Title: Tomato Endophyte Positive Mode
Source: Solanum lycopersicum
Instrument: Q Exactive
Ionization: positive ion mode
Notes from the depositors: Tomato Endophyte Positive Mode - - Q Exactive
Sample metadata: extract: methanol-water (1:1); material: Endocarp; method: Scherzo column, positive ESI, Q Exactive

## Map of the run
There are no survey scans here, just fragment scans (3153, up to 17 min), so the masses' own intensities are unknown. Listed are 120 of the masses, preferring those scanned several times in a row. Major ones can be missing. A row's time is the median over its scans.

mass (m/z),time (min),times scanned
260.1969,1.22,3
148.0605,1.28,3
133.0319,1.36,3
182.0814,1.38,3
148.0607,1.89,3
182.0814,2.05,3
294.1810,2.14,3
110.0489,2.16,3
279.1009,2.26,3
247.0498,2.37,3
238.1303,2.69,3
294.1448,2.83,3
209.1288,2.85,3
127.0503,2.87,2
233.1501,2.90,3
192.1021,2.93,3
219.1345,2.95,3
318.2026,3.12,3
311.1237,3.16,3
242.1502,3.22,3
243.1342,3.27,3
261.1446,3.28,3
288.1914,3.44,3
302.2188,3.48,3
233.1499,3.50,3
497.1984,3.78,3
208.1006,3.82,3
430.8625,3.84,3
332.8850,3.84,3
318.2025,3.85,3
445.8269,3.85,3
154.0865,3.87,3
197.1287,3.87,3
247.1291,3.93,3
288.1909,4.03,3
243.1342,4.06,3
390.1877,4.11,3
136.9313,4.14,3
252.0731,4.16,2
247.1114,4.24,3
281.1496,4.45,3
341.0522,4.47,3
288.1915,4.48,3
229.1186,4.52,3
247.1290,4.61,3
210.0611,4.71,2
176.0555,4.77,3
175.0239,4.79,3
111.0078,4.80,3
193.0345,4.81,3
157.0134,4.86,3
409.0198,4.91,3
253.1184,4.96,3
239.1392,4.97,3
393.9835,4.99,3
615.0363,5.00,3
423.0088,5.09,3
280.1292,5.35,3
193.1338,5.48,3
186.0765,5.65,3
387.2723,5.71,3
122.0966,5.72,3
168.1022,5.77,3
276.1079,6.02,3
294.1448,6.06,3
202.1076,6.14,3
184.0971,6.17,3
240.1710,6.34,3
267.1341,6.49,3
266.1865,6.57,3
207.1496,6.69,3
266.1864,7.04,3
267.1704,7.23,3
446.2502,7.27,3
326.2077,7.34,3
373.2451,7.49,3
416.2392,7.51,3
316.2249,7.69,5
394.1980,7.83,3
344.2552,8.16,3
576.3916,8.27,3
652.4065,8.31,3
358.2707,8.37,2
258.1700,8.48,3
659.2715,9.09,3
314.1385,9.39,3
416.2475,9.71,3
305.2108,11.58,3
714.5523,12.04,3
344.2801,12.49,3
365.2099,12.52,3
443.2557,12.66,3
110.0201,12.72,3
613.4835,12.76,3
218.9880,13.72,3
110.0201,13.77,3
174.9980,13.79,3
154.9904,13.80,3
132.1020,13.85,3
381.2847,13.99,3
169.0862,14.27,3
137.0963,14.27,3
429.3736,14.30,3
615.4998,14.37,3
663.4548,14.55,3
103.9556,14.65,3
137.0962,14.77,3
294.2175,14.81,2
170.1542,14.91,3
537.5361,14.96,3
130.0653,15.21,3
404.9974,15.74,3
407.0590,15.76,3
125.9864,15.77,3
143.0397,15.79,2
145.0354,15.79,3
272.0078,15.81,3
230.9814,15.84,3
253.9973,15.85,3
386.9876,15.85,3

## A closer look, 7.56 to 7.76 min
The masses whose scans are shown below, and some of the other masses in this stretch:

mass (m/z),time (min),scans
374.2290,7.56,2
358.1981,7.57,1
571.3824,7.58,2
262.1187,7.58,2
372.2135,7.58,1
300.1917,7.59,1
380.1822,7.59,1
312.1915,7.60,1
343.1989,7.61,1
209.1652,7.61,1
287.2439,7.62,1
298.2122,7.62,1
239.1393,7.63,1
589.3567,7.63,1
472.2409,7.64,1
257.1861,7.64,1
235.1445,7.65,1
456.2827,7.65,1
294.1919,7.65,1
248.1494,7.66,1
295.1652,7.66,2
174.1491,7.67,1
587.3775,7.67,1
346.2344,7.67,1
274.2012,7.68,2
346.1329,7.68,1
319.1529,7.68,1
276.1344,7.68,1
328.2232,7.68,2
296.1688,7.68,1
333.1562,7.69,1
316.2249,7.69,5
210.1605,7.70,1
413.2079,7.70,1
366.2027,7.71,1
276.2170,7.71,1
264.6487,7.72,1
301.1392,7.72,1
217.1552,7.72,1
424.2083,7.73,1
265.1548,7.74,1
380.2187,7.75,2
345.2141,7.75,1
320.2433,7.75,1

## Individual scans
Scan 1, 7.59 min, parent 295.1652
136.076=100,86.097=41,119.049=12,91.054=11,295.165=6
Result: Likely Ile-Tyr, CCC(C)C(N)C(=O)NC(Cc1ccc(O)cc1)C(=O)O or a close isomer (C15H22N2O4, [M+H]+). Likely class: Carboxylic acids and derivatives.
Fragment ions:
86.097: C5H12N+
91.054: C7H7+
119.049: C8H7O+
136.076: C8H10NO+
295.165: C15H23N2O4+ (precursor)

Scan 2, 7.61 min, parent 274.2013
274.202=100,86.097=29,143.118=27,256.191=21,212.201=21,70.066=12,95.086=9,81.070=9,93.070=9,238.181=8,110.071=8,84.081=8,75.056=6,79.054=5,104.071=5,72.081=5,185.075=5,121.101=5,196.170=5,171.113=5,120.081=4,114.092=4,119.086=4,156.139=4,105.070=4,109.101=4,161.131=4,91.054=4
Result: Ion formula probably C14H28NO4+.
Fragment ions:
70.066: C4H8N+
72.081: C4H10N+
79.054: C6H7+
81.070: C6H9+
84.081: C5H10N+
86.097: C5H12N+
91.054: C7H7+
93.070: C7H9+
95.086: C7H11+
104.071: C4H10NO2+
105.070: C8H9+
109.101: C8H13+
114.092: C6H12NO+
119.086: C9H11+
120.081: C8H10N+
121.101: C9H13+
156.139: C9H18NO+
196.170: C12H22NO+ (loss of C2H6O3)
212.201: C13H26NO+ (loss of CH2O3)
238.181: C14H24NO2+ (loss of 2 H2O)
256.191: C14H26NO3+ (loss of H2O)
274.202: C14H28NO4+ (precursor)
Chance of each structure for C14H27NO4 [M+H]+:
CC1NC(CCCCCC(O)CC(=O)O)CCC1O (in silico) 0.15
other 0.85

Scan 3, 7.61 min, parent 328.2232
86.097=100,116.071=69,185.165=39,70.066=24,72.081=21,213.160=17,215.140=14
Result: Ion C16H30N3O4+, likely [M+H]+ of C16H29N3O4; structure open. Likely class: Carboxylic acids and derivatives.
Fragment ions:
70.066: C4H8N+
72.081: C4H10N+
86.097: C5H12N+
116.071: C5H10NO2+
185.165: C10H21N2O+
213.160: C11H21N2O2+
215.140: C10H19N2O3+
Chance of each structure for C16H29N3O4 [M+H]+:
Ile-Val-Pro, CCC(C)C(N)C(=O)NC(C(=O)N1CCCC1C(=O)O)C(C)C 0.10
Val-Ile-Pro, CCC(C)C(NC(=O)C(N)C(C)C)C(=O)N1CCCC1C(=O)O 0.08
Leu-Val-Pro, CC(C)CC(N)C(=O)NC(C(=O)N1CCCC1C(=O)O)C(C)C 0.06
Val-Leu-Pro, CC(C)CC(NC(=O)C(N)C(C)C)C(=O)N1CCCC1C(=O)O 0.04
other 0.72

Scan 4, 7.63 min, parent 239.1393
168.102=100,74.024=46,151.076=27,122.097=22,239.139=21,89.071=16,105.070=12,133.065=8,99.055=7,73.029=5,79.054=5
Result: Ion C12H19N2O3+, likely [M+H]+ of C12H18N2O3; structure open. Likely class: Carboxylic acids and derivatives.
Fragment ions:
73.029: C3H5O2+
74.024: C2H4NO2+
79.054: C6H7+
89.071: C3H9N2O+
99.055: C4H7N2O+
105.070: C8H9+
122.097: C8H12N+
133.065: C9H9O+
151.076: C9H11O2+ (loss of C3H8N2O)
168.102: C9H14NO2+ (loss of C3H5NO)
239.139: C12H19N2O3+ (precursor)
Chance of each structure for C12H18N2O3 [M+H]+:
CC(N)C(=O)NC(CC1=CCC=CC1)C(=O)O (in silico) 0.21
other 0.79

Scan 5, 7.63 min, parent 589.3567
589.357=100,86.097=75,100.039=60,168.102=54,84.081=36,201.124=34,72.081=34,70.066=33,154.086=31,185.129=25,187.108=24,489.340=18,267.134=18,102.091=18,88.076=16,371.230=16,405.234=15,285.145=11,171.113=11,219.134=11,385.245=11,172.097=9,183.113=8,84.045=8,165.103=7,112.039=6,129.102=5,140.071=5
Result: Small ions: 171.113 C8H15N2O2+, 165.103 C9H13N2O+, 154.086 C8H12NO2+, 129.102 C6H13N2O+, 112.039 C5H6NO2+, 102.091 C5H12NO+, 100.039 C4H6NO2+, 88.076 C4H10NO+, 86.097 C5H12N+, 84.081 C5H10N+, 84.045 C4H6NO+, 72.081 C4H10N+, 70.066 C4H8N+. Formula candidates: C26H49N6O9+, score 0.15. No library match. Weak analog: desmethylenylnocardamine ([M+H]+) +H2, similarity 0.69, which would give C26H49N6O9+.

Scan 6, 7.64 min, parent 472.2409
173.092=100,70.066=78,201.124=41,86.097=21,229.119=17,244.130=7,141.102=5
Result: Ion C20H34N5O8+, likely [M+H]+ of C20H33N5O8; structure open. Likely class: Polypeptides.
Fragment ions:
70.066: C4H8N+
86.097: C5H12N+
141.102: C7H13N2O+
173.092: C7H13N2O3+
201.124: C9H17N2O3+
229.119: C10H17N2O4+
244.130: C10H18N3O4+

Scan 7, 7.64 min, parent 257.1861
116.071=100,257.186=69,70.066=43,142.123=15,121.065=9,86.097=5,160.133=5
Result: Ion C13H25N2O3+, likely [M+H]+ of C13H24N2O3; structure open. Likely class: Carboxylic acids and derivatives.
Fragment ions:
70.066: C4H8N+
86.097: C5H12N+
116.071: C5H10NO2+
121.065: C8H9O+
142.123: C8H16NO+
160.133: C8H18NO2+ (loss of C5H7NO)
257.186: C13H25N2O3+ (precursor)
Chance of each structure for C13H24N2O3 [M+H]+:
NCCCCCCCC(=O)N1CCCC1C(=O)O (in silico) 0.22
other 0.78

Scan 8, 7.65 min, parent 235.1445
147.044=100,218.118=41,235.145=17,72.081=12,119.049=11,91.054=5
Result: Formula C13H18N2O2, ion [M+H]+. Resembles Coumaroyl putrescin (NCCCCNC(=O)C=Cc1ccc(O)cc1) but not peak for peak; possibly an isomer. Compound class: Phenylpropanoids and polyketides / Cinnamic acids and derivatives.
Fragment ions:
91.054: C7H7+
119.049: C8H7O+
147.044: C9H7O2+ (loss of C4H12N2)
218.118: C13H16NO2+ (loss of NH3)
235.145: C13H19N2O2+ (precursor)

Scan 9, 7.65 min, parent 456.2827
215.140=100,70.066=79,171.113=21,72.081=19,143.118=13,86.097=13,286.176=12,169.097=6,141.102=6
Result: Tentatively CC(N)C(=O)NC(C)C(=O)N1CCCC1C(=O)NC(C(=O)NC(C(=O)O)C(C)C)C(C)C or a related isomer (C21H37N5O6, [M+H]+). Likely class: Polypeptides.
Fragment ions:
70.066: C4H8N+
72.081: C4H10N+
86.097: C5H12N+
141.102: C7H13N2O+
143.118: C7H15N2O+
169.097: C8H13N2O2+
171.113: C8H15N2O2+
215.140: C10H19N2O3+
286.176: C13H24N3O4+

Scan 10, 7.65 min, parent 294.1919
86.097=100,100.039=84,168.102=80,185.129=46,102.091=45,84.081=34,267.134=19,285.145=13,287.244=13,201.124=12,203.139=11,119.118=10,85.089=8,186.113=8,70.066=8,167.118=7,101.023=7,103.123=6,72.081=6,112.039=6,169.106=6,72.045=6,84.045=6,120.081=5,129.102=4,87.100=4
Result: Small ions: 119.118 C5H15N2O+, 103.123 C5H15N2+, 102.091 C5H12NO+, 86.097 C5H12N+, 84.081 C5H10N+, 84.045 C4H6NO+, 72.081 C4H10N+, 72.045 C3H6NO+, 70.066 C4H8N+. Formula candidates: C13H28NO6+, score 0.10. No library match.

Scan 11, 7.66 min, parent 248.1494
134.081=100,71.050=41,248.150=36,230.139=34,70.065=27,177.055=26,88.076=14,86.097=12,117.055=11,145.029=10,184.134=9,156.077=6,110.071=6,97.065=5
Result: Ion C11H22NO5+, likely [M+H]+ of C11H21NO5; structure open.
Fragment ions:
70.065: C4H8N+
71.050: C4H7O+
86.097: C5H12N+
88.076: C4H10NO+
97.065: C6H9O+
117.055: C5H9O3+
134.081: C5H12NO3+
184.134: C10H18NO2+ (loss of CH2O2 + H2O)
230.139: C11H20NO4+ (loss of H2O)
248.150: C11H22NO5+ (precursor)

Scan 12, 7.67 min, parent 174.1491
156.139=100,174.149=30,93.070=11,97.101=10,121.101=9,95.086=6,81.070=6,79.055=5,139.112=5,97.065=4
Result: Tentatively 9-aminononanoic acid, NCCCCCCCCC(=O)O (C9H19NO2, [M+H]+).
Fragment ions:
79.055: C6H7+
81.070: C6H9+
93.070: C7H9+
95.086: C7H11+
97.065: C6H9O+
97.101: C7H13+ (loss of C2H7NO2)
121.101: C9H13+ (loss of 2 H2O + NH3)
139.112: C9H15O+ (loss of H2O + NH3)
156.139: C9H18NO+ (loss of H2O)
174.149: C9H20NO2+ (precursor)
Chance of each structure for C9H19NO2 [M+H]+:
9-aminononanoic acid, NCCCCCCCCC(=O)O 0.66
other 0.34

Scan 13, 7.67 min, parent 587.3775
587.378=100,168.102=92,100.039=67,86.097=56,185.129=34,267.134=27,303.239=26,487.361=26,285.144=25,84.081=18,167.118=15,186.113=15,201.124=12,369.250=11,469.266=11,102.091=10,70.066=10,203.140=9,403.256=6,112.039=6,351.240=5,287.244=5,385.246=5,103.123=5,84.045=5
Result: Best formula C27H50N6O8 as [M+H]+; not identified further.
Fragment ions:
70.066: C4H8N+
84.045: C4H6NO+
84.081: C5H10N+
86.097: C5H12N+
100.039: C4H6NO2+
102.091: C5H12NO+
103.123: C5H15N2+
112.039: C5H6NO2+
167.118: C9H15N2O+
168.102: C9H14NO2+
185.129: C9H17N2O2+
186.113: C9H16NO3+
201.124: C9H17N2O3+
203.140: C9H19N2O3+
267.134: C13H19N2O4+
285.144: C13H21N2O5+
287.244: C14H31N4O2+
303.239: C14H31N4O3+
351.240: C18H31N4O3+
403.256: C18H35N4O6+
469.266: C22H37N4O7+
487.361: C23H47N6O5+
587.378: C27H51N6O8+ (precursor)

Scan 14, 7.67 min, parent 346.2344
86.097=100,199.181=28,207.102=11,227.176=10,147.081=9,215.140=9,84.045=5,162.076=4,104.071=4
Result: Ion C16H32N3O5+, likely [M+H]+ of C16H31N3O5; structure open.
Fragment ions:
84.045: C4H6NO+
86.097: C5H12N+
104.071: C4H10NO2+
147.081: C10H11O+
162.076: C6H12NO4+
199.181: C11H23N2O+
215.140: C10H19N2O3+
227.176: C12H23N2O2+

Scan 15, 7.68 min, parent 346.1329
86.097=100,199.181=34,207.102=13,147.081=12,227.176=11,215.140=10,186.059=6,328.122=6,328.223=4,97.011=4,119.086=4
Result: Ion C15H24NO6S+, likely [M+H]+ of C15H23NO6S; structure open. This scan alone may not settle the call.
Fragment ions:
86.097: C5H12N+
97.011: C5H5S+
119.086: C9H11+
147.081: C10H11O+
186.059: C8H12NO2S+
207.102: C12H15O3+
328.122: C15H22NO5S+ (loss of H2O)

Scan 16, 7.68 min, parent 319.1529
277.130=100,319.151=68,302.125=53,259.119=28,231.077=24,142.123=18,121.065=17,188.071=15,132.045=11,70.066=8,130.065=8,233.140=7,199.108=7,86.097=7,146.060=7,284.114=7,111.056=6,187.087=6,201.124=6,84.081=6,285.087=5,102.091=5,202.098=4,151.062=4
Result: Small ions: 142.123 C8H16NO+, 130.065 C9H8N+, 121.065 C8H9O+, 111.056 C5H7N2O+, 86.097 C5H12N+, 84.081 C5H10N+, 70.066 C4H8N+. Formula candidates: C14H19N6O3+, score 0.43. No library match.

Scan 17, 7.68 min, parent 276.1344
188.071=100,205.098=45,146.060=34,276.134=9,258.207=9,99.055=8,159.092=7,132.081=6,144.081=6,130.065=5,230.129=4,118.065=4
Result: Likely Alanyl-tryptophan, CC(N)C(=O)NC(Cc1c[nH]c2ccccc12)C(=O)O or a close isomer (C14H17N3O3, [M+H]+). Likely class: Carboxylic acids and derivatives.
Fragment ions:
99.055: C4H7N2O+
118.065: C8H8N+
130.065: C9H8N+
132.081: C9H10N+
144.081: C10H10N+
146.060: C9H8NO+
159.092: C10H11N2+
188.071: C11H10NO2+ (loss of C3H8N2O)
205.098: C11H13N2O2+ (loss of C3H5NO)
230.129: C13H16N3O+ (loss of CH2O2)
276.134: C14H18N3O3+ (precursor)

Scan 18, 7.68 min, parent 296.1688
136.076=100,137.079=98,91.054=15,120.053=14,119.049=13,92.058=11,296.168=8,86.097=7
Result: Likely H-Tyr-Leu-OH, CC(C)CC(NC(=O)C(N)Cc1ccc(O)cc1)C(=O)O or a close isomer (C15H22N2O4, [M+H]+). Likely class: Carboxylic acids and derivatives. The selected precursor is its M+1 isotope peak.

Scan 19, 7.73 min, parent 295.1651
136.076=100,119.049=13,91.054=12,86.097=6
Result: H-Tyr-Leu-OH, CC(C)CC(NC(=O)C(N)Cc1ccc(O)cc1)C(=O)O or a close isomer (C15H22N2O4, [M+H]+). Likely class: Carboxylic acids and derivatives.
Fragment ions:
86.097: C5H12N+
91.054: C7H7+
119.049: C8H7O+
136.076: C8H10NO+
Chance of each structure for C15H22N2O4 [M+H]+:
H-Tyr-Leu-OH, CC(C)CC(NC(=O)C(N)Cc1ccc(O)cc1)C(=O)O 0.40
H-Tyr-Ile-OH, CCC(C)C(NC(=O)C(N)Cc1ccc(O)cc1)C(=O)O 0.09
other 0.51

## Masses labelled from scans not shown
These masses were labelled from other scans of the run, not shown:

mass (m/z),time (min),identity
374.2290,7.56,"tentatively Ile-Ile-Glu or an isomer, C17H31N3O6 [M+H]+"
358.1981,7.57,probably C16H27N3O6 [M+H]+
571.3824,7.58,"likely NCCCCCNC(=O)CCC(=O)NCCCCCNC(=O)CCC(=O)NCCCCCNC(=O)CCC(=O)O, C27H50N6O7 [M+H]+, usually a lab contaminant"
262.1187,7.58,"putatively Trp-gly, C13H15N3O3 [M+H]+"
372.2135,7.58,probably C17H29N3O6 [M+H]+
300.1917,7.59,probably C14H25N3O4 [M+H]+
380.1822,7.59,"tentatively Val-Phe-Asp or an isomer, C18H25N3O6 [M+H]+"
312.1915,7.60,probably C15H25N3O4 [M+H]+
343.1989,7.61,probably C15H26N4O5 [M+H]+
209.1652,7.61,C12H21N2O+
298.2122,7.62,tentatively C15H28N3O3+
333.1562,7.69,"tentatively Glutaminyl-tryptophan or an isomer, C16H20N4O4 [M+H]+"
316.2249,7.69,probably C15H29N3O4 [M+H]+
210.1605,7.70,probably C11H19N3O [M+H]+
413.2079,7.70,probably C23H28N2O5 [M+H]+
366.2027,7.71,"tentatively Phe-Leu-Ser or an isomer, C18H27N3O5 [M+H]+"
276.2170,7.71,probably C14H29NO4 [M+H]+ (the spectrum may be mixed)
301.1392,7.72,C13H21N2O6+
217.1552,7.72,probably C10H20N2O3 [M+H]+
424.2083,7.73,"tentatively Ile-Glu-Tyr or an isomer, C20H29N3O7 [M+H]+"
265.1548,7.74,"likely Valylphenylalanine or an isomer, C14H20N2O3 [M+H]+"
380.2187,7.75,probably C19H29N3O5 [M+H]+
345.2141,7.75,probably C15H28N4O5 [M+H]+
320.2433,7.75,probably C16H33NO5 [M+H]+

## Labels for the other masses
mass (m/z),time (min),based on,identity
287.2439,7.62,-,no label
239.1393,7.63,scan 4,probably C12H18N2O3 [M+H]+
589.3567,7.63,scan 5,no label
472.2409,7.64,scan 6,probably C20H33N5O8 [M+H]+
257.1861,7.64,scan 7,probably C13H24N2O3 [M+H]+
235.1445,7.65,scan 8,"tentatively Coumaroyl putrescin or an isomer, C13H18N2O2 [M+H]+"
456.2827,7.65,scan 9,"tentatively CC(N)C(=O)NC(C)C(=O)N1CCCC1C(=O)NC(C(=O)NC(C(=O)O)C(C)C)C(C)C or an isomer, C21H37N5O6 [M+H]+"
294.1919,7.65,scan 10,no label
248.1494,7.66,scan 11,probably C11H21NO5 [M+H]+
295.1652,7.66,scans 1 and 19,"likely Ile-Tyr or an isomer, C15H22N2O4 [M+H]+"
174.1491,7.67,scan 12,"tentatively 9-aminononanoic acid, C9H19NO2 [M+H]+"
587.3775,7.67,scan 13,probably C27H50N6O8 [M+H]+
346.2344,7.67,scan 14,probably C16H31N3O5 [M+H]+
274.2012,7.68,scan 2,tentatively C14H28NO4+
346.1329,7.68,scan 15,probably C15H23NO6S [M+H]+
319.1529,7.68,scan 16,no label
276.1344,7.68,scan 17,"likely Alanyl-tryptophan or an isomer, C14H17N3O3 [M+H]+"
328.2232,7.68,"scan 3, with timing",probably [M+H-H2O]+ of the molecule that gives 346.2344 (C16H31N3O5)
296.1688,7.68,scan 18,perhaps an isotope peak of C15H23N2O4+
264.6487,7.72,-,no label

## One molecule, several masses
- At 7.67 min, 2 masses probably come from one molecule, C16H31N3O5: 346.2344 [M+H]+ and 328.2232 [M+H-H2O]+.